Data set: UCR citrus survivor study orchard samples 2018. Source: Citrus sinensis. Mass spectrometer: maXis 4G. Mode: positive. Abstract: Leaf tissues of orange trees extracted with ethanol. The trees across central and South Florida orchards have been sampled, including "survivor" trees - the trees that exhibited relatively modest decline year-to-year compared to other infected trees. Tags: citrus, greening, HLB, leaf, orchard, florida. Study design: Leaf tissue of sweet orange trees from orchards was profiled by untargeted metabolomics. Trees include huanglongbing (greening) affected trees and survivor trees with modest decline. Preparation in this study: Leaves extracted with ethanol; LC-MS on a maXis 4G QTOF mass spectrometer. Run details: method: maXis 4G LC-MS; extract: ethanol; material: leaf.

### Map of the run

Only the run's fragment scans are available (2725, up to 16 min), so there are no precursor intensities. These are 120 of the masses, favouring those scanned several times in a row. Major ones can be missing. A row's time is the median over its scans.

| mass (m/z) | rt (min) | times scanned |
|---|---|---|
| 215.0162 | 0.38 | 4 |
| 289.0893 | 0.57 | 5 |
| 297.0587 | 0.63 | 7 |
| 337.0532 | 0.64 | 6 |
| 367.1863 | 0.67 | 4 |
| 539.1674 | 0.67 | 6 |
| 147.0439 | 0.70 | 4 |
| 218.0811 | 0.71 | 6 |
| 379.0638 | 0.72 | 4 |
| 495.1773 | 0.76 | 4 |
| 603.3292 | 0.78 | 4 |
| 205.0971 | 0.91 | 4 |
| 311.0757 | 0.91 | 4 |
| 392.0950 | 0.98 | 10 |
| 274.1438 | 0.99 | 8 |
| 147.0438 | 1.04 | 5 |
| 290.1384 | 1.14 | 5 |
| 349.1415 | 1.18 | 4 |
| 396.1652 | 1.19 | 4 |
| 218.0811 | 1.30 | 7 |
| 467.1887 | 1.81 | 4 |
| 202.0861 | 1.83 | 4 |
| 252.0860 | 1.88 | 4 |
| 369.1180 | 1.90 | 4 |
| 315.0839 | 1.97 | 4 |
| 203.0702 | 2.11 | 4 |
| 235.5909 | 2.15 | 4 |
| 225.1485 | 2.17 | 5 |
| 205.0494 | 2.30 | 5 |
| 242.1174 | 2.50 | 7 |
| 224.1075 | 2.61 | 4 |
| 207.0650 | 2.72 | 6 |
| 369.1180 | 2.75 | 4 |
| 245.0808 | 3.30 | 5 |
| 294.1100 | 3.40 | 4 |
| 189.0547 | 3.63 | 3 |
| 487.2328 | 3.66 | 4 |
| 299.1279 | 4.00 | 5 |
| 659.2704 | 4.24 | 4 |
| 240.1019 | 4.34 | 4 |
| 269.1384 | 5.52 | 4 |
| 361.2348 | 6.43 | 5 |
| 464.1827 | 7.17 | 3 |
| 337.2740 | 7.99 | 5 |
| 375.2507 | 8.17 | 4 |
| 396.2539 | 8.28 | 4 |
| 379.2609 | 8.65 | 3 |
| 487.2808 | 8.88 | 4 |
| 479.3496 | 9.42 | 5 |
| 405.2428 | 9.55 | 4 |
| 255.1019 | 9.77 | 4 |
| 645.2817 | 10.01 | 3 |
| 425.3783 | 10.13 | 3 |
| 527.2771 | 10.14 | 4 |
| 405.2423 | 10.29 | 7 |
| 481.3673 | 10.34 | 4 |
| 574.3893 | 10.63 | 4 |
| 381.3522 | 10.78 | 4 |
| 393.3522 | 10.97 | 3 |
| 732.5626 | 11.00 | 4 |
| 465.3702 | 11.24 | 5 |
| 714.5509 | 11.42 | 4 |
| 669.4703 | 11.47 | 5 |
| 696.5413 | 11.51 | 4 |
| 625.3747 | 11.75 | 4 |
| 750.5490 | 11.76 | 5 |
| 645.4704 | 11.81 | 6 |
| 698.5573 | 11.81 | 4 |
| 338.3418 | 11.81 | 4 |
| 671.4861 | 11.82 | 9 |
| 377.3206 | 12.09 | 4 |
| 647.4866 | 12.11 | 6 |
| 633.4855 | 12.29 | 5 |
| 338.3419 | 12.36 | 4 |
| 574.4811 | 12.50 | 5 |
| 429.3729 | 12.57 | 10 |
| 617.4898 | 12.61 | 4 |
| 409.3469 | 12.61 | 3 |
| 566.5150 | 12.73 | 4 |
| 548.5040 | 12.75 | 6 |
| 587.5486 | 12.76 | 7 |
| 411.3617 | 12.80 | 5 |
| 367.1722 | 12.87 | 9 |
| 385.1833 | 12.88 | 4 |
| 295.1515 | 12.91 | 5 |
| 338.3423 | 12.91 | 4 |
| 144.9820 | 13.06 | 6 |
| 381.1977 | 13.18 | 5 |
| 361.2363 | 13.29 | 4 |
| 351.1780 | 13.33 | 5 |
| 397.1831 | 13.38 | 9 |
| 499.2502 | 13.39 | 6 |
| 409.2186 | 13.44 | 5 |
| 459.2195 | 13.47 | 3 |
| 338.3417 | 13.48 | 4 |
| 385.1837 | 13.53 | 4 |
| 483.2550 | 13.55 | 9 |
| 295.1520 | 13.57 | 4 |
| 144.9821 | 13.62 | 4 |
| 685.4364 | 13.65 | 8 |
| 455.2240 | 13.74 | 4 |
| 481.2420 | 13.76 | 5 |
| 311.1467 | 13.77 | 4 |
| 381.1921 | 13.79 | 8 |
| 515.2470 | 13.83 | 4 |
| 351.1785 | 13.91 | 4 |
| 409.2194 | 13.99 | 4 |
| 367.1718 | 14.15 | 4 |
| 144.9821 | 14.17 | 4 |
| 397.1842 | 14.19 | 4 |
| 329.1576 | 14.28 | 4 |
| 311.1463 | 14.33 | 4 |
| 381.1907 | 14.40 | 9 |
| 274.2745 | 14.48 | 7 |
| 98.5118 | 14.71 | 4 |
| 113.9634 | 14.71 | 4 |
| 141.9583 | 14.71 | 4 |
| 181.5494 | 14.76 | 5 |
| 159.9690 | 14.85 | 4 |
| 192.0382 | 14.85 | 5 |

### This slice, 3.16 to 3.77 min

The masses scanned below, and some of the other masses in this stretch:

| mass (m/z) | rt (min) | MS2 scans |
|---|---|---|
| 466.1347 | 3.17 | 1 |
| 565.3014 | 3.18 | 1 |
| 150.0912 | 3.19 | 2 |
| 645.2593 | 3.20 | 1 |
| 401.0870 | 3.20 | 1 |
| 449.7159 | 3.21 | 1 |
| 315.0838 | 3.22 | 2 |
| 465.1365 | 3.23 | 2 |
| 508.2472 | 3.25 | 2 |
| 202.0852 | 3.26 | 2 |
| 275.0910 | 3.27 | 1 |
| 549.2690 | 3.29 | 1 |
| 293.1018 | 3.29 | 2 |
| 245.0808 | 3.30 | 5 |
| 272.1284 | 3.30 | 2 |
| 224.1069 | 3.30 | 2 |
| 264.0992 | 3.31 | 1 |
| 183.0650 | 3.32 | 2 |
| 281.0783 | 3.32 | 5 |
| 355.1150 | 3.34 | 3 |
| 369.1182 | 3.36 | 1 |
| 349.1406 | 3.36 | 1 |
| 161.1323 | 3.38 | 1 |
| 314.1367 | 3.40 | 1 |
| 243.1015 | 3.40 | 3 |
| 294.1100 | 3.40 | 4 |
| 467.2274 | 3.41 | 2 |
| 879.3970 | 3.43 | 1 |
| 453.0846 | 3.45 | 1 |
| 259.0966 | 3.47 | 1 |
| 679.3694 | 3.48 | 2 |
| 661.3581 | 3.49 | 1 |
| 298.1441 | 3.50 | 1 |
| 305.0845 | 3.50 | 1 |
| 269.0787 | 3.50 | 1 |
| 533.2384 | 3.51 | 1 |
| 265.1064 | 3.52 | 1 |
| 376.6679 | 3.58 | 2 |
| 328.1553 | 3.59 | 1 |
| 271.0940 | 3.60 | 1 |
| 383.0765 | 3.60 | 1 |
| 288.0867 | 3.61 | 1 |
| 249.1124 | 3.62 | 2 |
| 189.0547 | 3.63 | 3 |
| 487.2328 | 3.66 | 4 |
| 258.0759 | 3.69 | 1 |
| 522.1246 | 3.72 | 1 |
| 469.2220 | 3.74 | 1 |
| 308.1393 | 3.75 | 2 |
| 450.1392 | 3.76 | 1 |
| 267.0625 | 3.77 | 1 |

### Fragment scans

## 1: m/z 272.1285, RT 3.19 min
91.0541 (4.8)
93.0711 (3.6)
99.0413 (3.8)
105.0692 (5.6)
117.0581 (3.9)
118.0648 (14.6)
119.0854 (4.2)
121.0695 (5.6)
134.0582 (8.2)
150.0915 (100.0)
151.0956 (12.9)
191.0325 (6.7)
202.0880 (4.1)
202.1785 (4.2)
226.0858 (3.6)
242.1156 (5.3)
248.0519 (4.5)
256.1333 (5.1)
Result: Likely formula C16H17NO3 ([M+H]+, ion C16H18NO3+). Estimated probability 0.87.
Peaks: 150.0915 = C9H12NO+ (loss of C7H6O2); 119.0854 = C9H11+ (loss of C7H7NO3); 118.0648 = C8H8N+ (loss of C8H10O3); 105.0692 = C8H9+ (loss of C8H9NO3); 91.0541 = C7H7+ (loss of C9H11NO3)

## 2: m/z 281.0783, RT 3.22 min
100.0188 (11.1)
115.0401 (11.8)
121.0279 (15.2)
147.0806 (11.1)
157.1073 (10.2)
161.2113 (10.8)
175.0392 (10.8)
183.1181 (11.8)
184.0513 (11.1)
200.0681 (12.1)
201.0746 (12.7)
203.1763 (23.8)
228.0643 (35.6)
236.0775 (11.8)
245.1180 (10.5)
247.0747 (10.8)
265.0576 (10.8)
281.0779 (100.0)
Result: Tentative composition C15H14NaO4+. A better scan would help confirm this.

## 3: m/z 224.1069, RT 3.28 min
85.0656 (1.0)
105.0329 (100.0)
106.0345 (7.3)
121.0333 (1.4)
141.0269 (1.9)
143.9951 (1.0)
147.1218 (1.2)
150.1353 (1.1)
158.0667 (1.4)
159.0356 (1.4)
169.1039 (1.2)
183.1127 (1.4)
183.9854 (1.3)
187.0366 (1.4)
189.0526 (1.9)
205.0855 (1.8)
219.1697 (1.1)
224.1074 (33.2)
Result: Composition C15H14NO+; not identified further. A better scan would help confirm this. Estimated probability 0.98.
Peaks: 224.1074 = C15H14NO+ (precursor); 105.0329 = C7H5O+ (loss of C8H9N)

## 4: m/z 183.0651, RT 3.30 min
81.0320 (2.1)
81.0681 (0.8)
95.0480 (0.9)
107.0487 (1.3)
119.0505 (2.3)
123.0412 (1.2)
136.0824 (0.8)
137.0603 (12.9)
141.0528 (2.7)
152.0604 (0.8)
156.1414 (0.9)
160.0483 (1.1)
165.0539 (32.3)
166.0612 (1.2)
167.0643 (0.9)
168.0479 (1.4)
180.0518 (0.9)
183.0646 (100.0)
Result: [M+H]+ of C9H10O4; best candidate, uncertain: 3,5-Dihydroxyphenylpropionoic acid, O=C(O)CCc1cc(O)cc(O)c1. A better scan would help confirm this. Estimated probability 0.57.
Possible structures for C9H10O4 [M+H]+ (probability): 3,5-Dihydroxyphenylpropionoic acid, O=C(O)CCc1cc(O)cc(O)c1, p=0.57; other, p=0.43
Peaks: 183.0646 = C9H11O4+ (precursor); 165.0539 = C9H9O3+ (loss of H2O); 137.0603 = C8H9O2+ (loss of CH2O2); 107.0487 = C7H7O+ (loss of C2H4O3)

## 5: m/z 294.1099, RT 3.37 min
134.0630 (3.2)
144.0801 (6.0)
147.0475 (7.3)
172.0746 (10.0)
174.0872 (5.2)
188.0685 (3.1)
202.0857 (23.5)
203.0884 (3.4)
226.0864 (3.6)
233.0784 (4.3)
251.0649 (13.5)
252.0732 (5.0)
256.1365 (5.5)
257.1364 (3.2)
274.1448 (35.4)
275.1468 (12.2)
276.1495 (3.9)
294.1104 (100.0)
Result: Tentative composition C16H17NNaO3+.

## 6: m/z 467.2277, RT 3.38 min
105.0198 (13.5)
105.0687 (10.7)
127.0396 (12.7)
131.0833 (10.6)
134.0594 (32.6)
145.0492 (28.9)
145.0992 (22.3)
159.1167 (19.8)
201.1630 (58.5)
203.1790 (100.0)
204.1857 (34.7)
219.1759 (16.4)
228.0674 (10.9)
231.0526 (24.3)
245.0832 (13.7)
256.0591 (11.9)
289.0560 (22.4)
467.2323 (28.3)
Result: Tentative composition C24H35O9+. Estimated probability 0.83.
Peaks: 467.2323 = C24H35O9+ (precursor); 289.0560 = C11H13O9+ (loss of C13H22); 203.1790 = C15H23+; 201.1630 = C15H21+; 159.1167 = C12H15+; 145.0492 = C6H9O4+; 127.0396 = C6H7O3+

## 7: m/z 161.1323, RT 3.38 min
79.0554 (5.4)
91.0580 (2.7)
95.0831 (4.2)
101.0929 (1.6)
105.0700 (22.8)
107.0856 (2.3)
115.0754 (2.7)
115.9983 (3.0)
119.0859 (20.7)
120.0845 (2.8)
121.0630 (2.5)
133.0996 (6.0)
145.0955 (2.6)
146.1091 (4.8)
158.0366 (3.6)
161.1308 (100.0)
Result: Composition C12H17+; not identified further. A better scan would help confirm this. Estimated probability 0.98.
Possible structures for C12H18O [M+H-H2O]+ (probability): 1-ethenyl-2-methyl-5-prop-1-en-2-ylcyclohex-2-en-1-ol, C=CC1(O)CC(C(=C)C)CC=C1C, p=0.12; CC1(C)C2CC=C(C3(O)CC3)C1C2, p=0.06; 3-(6,6-dimethyl-2-bicyclo[3.1.1]hept-2-enyl)prop-2-en-1-ol, CC1(C)C2CC=C(C=CCO)C1C2, p=0.03; 4,7-dimethyl-2,3,4,4a,5,6-hexahydronaphthalen-2-ol, CC1=CC2=CC(O)CC(C)C2CC1, p=0.03; other, p=0.76
Peaks: 161.1308 = C12H17+ (precursor); 146.1091 = C11H14+•; 119.0859 = C9H11+ (loss of C3H6); 107.0856 = C8H11+ (loss of C4H6); 105.0700 = C8H9+ (loss of C4H8)

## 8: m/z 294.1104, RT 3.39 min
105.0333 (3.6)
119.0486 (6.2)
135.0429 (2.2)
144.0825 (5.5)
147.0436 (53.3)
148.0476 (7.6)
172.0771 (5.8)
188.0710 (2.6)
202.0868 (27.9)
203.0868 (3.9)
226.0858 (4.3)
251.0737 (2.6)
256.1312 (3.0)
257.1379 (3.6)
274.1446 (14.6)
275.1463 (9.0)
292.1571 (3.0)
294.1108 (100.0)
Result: Tentative composition C16H17NNaO3+. A better scan would help confirm this. Estimated probability 0.72.
Peaks: 294.1108 = C16H17NNaO3+ (precursor); 226.0858 = C14H12NO2+ (loss of C2H5NaO); 202.0868 = C12H12NO2+ (loss of C4H5NaO); 188.0710 = C11H10NO2+ (loss of C5H7NaO); 147.0436 = C9H7O2+ (loss of C7H10NNaO); 119.0486 = C8H7O+ (loss of C8H10NNaO2); 105.0333 = C7H5O+ (loss of C9H12NNaO2)

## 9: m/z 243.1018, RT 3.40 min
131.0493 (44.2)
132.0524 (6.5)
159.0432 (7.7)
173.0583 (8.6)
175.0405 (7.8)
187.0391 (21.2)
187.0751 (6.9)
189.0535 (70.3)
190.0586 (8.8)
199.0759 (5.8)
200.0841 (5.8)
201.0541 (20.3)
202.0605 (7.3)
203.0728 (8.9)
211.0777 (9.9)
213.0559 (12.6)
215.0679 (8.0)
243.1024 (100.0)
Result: Composition C15H15O3+; not identified further. Estimated probability 1.00. Likely class: Coumarins and derivatives.
Peaks: 243.1024 = C15H15O3+ (precursor); 201.0541 = C12H9O3+ (loss of C3H6); 199.0759 = C13H11O2+ (loss of C2H4O); 189.0535 = C11H9O3+ (loss of C4H6); 187.0751 = C12H11O2+ (loss of C3H4O); 187.0391 = C11H7O3+ (loss of C4H8); 159.0432 = C10H7O2+ (loss of C5H8O); 131.0493 = C9H7O+ (loss of C6H8O2)

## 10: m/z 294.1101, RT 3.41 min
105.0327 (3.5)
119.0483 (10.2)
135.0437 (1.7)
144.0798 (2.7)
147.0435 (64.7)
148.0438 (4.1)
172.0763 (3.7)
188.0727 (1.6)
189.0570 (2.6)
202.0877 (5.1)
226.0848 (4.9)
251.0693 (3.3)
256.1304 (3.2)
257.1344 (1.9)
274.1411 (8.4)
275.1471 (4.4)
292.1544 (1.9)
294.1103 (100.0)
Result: Tentative composition C16H17NNaO3+. Estimated probability 0.78.
Possible structures for C16H17NO3 [M+Na]+ (probability): Normorphine, Oc1ccc2c3c1OC1C(O)C=CC4C(C2)NCCC341, p=0.19; Caranine, OC1CC=C2CCN3Cc4cc5c(cc4C1C23)OCO5, p=0.07; Higenamine, Oc1ccc(CC2NCCc3cc(O)c(O)cc32)cc1, p=0.03; other, p=0.71
Peaks: 294.1103 = C16H17NNaO3+ (precursor); 226.0848 = C14H12NO2+ (loss of C2H5NaO); 172.0763 = C11H10NO+ (loss of C5H7NaO2); 147.0435 = C9H7O2+ (loss of C7H10NNaO); 144.0798 = C10H10N+ (loss of C6H7NaO3); 119.0483 = C8H7O+ (loss of C8H10NNaO2); 105.0327 = C7H5O+ (loss of C9H12NNaO2)

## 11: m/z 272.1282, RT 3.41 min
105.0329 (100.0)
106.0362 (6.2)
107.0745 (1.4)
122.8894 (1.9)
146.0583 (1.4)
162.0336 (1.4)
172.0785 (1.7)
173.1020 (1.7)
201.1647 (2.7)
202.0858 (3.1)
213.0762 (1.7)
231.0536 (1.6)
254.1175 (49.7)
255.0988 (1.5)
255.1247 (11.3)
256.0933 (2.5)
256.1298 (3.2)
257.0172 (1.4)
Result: Likely formula C16H17NO3 ([M+H]+, ion C16H18NO3+). Estimated probability 0.94.
Possible structures for C16H17NO3 [M+H]+ (probability): Tembamide, COc1ccc(C(O)CNC(=O)c2ccccc2)cc1, p=0.45; [3-[1-hydroxy-2-(methylamino)ethyl]phenyl] benzoate, CNCC(O)c1cccc(OC(=O)c2ccccc2)c1, p=0.04; other, p=0.51
Peaks: 255.1247 = C16H17NO2+•; 254.1175 = C16H16NO2+ (loss of H2O); 105.0329 = C7H5O+ (loss of C9H13NO2)

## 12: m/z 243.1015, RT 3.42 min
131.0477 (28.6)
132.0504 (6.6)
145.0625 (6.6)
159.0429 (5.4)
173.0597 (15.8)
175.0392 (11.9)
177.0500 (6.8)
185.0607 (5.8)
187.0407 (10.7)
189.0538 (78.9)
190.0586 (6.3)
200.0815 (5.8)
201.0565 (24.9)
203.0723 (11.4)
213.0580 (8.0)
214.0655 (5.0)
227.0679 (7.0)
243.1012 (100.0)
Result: Composition C15H15O3+; not identified further. A better scan would help confirm this. Estimated probability 0.97.
Peaks: 243.1012 = C15H15O3+ (precursor); 189.0538 = C11H9O3+ (loss of C4H6); 175.0392 = C10H7O3+ (loss of C5H8); 173.0597 = C11H9O2+ (loss of C4H6O); 159.0429 = C10H7O2+ (loss of C5H8O)

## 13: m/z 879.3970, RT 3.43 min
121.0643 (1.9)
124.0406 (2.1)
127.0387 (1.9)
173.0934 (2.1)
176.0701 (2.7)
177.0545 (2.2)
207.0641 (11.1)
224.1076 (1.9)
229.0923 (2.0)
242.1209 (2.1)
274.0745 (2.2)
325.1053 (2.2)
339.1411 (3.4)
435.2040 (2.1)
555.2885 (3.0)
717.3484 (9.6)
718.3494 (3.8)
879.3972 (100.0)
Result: Likely formula C42H64O18 ([M+Na]+, ion C42H64NaO18+). This ion alone may not settle the call. Estimated probability 0.74.
Peaks: 339.1411 = C15H24NaO7+; 229.0923 = C7H17O8+; 207.0641 = C11H11O4+; 177.0545 = C10H9O3+; 173.0934 = C10H14NaO+; 127.0387 = C6H7O3+; 121.0643 = C8H9O+

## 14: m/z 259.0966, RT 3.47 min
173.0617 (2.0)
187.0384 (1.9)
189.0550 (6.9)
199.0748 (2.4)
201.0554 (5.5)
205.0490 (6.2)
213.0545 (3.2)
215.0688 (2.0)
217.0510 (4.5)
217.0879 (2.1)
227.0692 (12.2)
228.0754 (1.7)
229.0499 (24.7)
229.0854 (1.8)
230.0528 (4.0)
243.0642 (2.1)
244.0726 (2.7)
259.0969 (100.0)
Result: Composition C15H15O4+; not identified further. Estimated probability 1.00. Likely class: Coumarins and derivatives.
Peaks: 259.0969 = C15H15O4+ (precursor); 244.0726 = C14H12O4+•; 243.0642 = C14H11O4+ (loss of CH4); 229.0854 = C14H13O3+ (loss of CH2O); 229.0499 = C13H9O4+ (loss of C2H6); 227.0692 = C14H11O3+ (loss of CH4O); 213.0545 = C13H9O3+ (loss of C2H6O); 205.0490 = C11H9O4+ (loss of C4H6); 201.0554 = C12H9O3+ (loss of C3H6O); 199.0748 = C13H11O2+ (loss of C2H4O2); 189.0550 = C11H9O3+ (loss of C4H6O); 187.0384 = C11H7O3+ (loss of C4H8O)

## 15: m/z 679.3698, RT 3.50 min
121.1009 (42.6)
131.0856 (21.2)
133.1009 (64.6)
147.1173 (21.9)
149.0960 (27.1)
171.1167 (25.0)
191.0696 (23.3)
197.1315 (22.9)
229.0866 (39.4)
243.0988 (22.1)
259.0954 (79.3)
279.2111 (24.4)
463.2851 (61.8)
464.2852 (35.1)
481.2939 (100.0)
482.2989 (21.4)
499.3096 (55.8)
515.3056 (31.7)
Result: Likely formula C36H54O12 ([M+H]+, ion C36H55O12+). Estimated probability 0.79.
Peaks: 515.3056 = C23H47O12+ (loss of C13H8); 499.3096 = C23H47O11+ (loss of C13H8O); 481.2939 = C30H41O5+ (loss of C6H14O7); 279.2111 = C21H27+; 259.0954 = C15H15O4+; 229.0866 = C14H13O3+; 197.1315 = C15H17+; 191.0696 = C11H11O3+; 171.1167 = C13H15+; 149.0960 = C10H13O+; 147.1173 = C11H15+; 133.1009 = C10H13+; 131.0856 = C10H11+; 121.1009 = C9H13+

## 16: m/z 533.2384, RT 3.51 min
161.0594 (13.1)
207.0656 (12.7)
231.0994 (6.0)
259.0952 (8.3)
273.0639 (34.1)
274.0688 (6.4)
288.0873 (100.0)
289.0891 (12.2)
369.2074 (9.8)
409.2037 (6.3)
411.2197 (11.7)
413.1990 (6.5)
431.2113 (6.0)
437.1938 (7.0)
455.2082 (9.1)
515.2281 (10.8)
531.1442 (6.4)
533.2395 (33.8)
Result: Tentative composition C29H33N4O6+. Estimated probability 0.58.
Possible structures for C29H32N4O6 [M+H]+ (probability): COc1ccc(C2C(=C(O)c3cnn(-c4ccccc4)c3C)C(=O)C(=O)N2CCN2CCOCC2)cc1OC, p=0.14; COc1cccc(C2C(=C(O)c3cnn(-c4ccccc4)c3C)C(=O)C(=O)N2CCN2CCOCC2)c1OC, p=0.04; other, p=0.82
Peaks: 533.2395 = C29H33N4O6+ (precursor); 515.2281 = C29H31N4O5+ (loss of H2O); 455.2082 = C27H27N4O3+ (loss of C2H6O3); 288.0873 = C15H14NO5+; 273.0639 = C14H11NO5+•; 259.0952 = C15H15O4+; 161.0594 = C10H9O2+

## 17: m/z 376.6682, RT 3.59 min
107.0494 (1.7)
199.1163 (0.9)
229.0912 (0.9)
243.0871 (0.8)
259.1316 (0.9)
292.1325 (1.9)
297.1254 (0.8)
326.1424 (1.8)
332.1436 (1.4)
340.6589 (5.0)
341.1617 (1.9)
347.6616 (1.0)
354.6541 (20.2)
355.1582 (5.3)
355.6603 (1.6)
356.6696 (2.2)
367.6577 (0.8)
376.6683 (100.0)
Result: Likely inorganic or metal-containing ion. A better scan would help confirm this. Estimated probability 0.78.

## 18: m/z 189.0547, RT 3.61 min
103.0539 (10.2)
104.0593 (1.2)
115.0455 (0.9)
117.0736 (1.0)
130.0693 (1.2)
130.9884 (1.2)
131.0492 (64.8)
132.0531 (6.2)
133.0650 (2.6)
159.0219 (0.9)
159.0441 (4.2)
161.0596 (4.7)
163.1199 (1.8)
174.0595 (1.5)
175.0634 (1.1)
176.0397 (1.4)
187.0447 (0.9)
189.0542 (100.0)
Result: Composition C11H9O3+; not identified further. Estimated probability 1.00.
Possible structures for C11H10O4 [M+H-H2O]+ (probability): 8-(hydroxymethyl)-7-methoxy-2H-chromen-2-one, COc1ccc2ccc(=O)oc2c1CO, p=0.11; other, p=0.89
Peaks: 189.0542 = C11H9O3+ (precursor); 161.0596 = C10H9O2+ (loss of CO); 159.0441 = C10H7O2+ (loss of CH2O); 133.0650 = C9H9O+ (loss of C2O2); 131.0492 = C9H7O+ (loss of C2H2O2); 103.0539 = C8H7+ (loss of C3H2O3)

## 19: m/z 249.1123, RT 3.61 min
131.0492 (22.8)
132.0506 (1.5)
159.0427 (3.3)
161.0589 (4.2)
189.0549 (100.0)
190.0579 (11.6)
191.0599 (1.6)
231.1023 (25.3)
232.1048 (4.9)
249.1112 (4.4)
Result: Likely formula C14H16O4 ([M+H]+, ion C14H17O4+). Estimated probability 1.00.
Possible structures for C14H16O4 [M+H]+ (probability): COc1ccc2ccc(=O)oc2c1CCC(C)O (in silico), p=0.08; 7-hydroxy-8-(2-hydroxy-3-methylbutan-2-yl)chromen-2-one, CC(C)C(C)(O)c1c(O)ccc2ccc(=O)oc12, p=0.03; other, p=0.89
Peaks: 249.1112 = C14H17O4+ (precursor); 231.1023 = C14H15O3+ (loss of H2O); 189.0549 = C11H9O3+ (loss of C3H8O); 161.0589 = C10H9O2+ (loss of C4H8O2); 131.0492 = C9H7O+ (loss of C5H10O3)

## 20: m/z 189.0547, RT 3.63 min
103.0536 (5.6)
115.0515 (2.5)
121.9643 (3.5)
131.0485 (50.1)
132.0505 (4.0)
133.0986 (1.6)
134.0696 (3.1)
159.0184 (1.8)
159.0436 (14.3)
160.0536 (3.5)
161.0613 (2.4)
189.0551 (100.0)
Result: Likely formula C11H8O3 ([M+H]+, ion C11H9O3+). A better scan would help confirm this. Estimated probability 0.82.
Possible structures for C11H8O3 [M+H]+ (probability): 6-methylidene-5H-cyclopenta[f][1,3]benzodioxol-7-one, C=C1Cc2cc3c(cc2C1=O)OCO3, p=0.18; benzo[f][1,3]benzodioxol-5-ol, Oc1cccc2cc3c(cc12)OCO3, p=0.07; C1=CC2OC1c1cc3c(cc12)OCO3, p=0.05; other, p=0.70
Peaks: 189.0551 = C11H9O3+ (precursor); 159.0436 = C10H7O2+ (loss of CH2O); 131.0485 = C9H7O+ (loss of C2H2O2); 103.0536 = C8H7+ (loss of C3H2O3)

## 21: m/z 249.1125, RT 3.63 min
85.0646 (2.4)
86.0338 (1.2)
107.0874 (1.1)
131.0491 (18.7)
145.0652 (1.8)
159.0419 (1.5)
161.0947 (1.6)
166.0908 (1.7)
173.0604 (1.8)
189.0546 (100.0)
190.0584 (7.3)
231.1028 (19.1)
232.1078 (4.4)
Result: Likely formula C14H16O4 ([M+H]+, ion C14H17O4+). Estimated probability 1.00. Likely class: Coumarins and derivatives.
Possible structures for C14H16O4 [M+H]+ (probability): COc1ccc2ccc(=O)oc2c1CCC(C)O (in silico), p=0.08; 7-hydroxy-8-(2-hydroxy-3-methylbutan-2-yl)chromen-2-one, CC(C)C(C)(O)c1c(O)ccc2ccc(=O)oc12, p=0.03; other, p=0.89
Peaks: 189.0546 = C11H9O3+ (loss of C3H8O); 131.0491 = C9H7O+ (loss of C5H10O3)

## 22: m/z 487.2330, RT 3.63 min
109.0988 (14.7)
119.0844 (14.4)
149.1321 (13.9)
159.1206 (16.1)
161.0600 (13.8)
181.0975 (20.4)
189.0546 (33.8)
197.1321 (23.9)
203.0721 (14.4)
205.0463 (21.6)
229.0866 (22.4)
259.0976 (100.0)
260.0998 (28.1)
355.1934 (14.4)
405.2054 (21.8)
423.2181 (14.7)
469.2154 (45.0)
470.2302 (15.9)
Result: Composition C27H35O8+; not identified further. A better scan would help confirm this.

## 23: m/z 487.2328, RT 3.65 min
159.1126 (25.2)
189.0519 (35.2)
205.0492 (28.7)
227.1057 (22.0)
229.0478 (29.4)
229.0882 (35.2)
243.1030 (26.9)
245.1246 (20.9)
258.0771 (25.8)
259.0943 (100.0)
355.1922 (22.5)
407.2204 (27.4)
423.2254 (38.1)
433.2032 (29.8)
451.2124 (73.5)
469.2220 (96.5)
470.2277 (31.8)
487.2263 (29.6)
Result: Composition C27H35O8+; not identified further. A better scan would help confirm this.

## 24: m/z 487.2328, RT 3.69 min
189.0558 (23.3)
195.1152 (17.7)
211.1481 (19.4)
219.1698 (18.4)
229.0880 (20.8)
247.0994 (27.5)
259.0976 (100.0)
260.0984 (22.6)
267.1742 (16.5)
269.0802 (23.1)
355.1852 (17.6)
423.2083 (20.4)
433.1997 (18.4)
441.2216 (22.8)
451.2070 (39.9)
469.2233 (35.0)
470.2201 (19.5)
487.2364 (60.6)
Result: Losses from the precursor: H2O to 469.2233, 3 H2O to 433.1997. Formula: undetermined. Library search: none.

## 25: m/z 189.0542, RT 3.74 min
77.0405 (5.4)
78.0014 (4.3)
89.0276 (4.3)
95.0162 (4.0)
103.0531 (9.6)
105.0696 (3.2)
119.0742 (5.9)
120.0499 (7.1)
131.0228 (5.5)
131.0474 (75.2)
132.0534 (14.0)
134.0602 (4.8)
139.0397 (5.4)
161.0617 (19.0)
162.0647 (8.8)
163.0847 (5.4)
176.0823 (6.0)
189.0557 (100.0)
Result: Tentative composition C11H9O3+. A better scan would help confirm this.

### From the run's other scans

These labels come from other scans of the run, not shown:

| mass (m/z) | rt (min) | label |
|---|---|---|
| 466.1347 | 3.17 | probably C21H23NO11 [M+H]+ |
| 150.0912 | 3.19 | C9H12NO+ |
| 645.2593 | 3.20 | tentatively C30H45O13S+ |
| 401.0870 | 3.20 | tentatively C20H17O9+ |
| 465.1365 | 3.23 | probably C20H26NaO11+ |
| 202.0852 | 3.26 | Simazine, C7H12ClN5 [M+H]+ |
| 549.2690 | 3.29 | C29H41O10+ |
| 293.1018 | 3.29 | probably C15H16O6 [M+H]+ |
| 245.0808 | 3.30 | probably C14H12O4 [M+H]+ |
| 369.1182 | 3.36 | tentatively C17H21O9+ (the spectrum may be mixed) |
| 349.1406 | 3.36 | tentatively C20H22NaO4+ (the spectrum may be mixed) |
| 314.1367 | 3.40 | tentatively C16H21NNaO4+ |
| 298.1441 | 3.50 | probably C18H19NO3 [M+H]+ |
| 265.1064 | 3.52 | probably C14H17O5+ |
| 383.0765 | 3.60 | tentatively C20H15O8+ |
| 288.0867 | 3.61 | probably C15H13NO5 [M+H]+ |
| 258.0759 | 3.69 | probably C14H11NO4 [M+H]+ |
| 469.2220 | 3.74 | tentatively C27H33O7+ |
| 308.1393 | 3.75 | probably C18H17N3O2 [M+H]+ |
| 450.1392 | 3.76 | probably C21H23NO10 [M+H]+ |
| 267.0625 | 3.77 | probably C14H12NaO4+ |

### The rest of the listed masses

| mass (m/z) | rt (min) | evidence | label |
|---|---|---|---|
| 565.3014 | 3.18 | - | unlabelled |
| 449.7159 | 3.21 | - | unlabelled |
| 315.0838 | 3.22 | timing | probably [M+Na]+ of the molecule that gives 293.1018 (C15H16O6) |
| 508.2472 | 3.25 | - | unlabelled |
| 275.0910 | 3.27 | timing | probably [M+H-H2O]+ of the molecule that gives 293.1018 (C15H16O6) |
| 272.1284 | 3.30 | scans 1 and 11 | probably C16H17NO3 [M+H]+ |
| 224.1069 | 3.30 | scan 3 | probably C15H14NO+ |
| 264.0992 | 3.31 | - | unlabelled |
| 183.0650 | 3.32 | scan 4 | tentatively 3,5-Dihydroxyphenylpropionoic acid, C9H10O4 [M+H]+ |
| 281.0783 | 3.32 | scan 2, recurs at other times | tentatively C15H14NaO4+ (perhaps background, or a peak's tail) |
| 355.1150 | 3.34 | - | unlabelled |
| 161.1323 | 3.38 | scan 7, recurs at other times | probably C12H17+ (perhaps background, or a peak's tail) |
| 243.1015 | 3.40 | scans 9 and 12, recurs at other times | C15H15O3+ (perhaps background, or a peak's tail) |
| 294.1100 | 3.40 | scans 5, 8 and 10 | tentatively C16H17NNaO3+ |
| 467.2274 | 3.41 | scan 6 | tentatively C24H35O9+ |
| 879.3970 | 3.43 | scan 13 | probably C42H64O18 [M+Na]+ |
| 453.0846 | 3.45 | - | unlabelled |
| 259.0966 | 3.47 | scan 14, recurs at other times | C15H15O4+ (perhaps background, or a peak's tail) |
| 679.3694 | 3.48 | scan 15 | probably C36H54O12 [M+H]+ |
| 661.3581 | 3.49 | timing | probably [M+H-H2O]+ of the molecule that gives 679.3694 (C36H54O12) |
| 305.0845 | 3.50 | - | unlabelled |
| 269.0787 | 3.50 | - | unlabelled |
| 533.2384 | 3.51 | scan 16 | tentatively C29H33N4O6+ |
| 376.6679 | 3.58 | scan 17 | probably an inorganic or metal-containing ion |
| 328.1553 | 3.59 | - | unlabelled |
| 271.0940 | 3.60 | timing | probably [M+Na]+ of the molecule that gives 249.1124 (C14H16O4) |
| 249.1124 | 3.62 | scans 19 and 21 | probably C14H16O4 [M+H]+ |
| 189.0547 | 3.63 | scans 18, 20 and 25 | probably C11H8O3 [M+H]+ |
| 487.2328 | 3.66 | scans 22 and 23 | probably C27H35O8+ |
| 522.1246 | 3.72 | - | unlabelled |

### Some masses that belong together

- At 3.29 min, 3 masses probably come from one molecule, C15H16O6: 293.1018 [M+H]+, 315.0838 [M+Na]+ and 275.0910 [M+H-H2O]+.
- At 3.48 min, 2 masses probably come from one molecule, C36H54O12: 679.3694 [M+H]+ and 661.3581 [M+H-H2O]+.
- At 3.62 min, 2 masses probably come from one molecule, C14H16O4: 249.1124 [M+H]+ and 271.0940 [M+Na]+.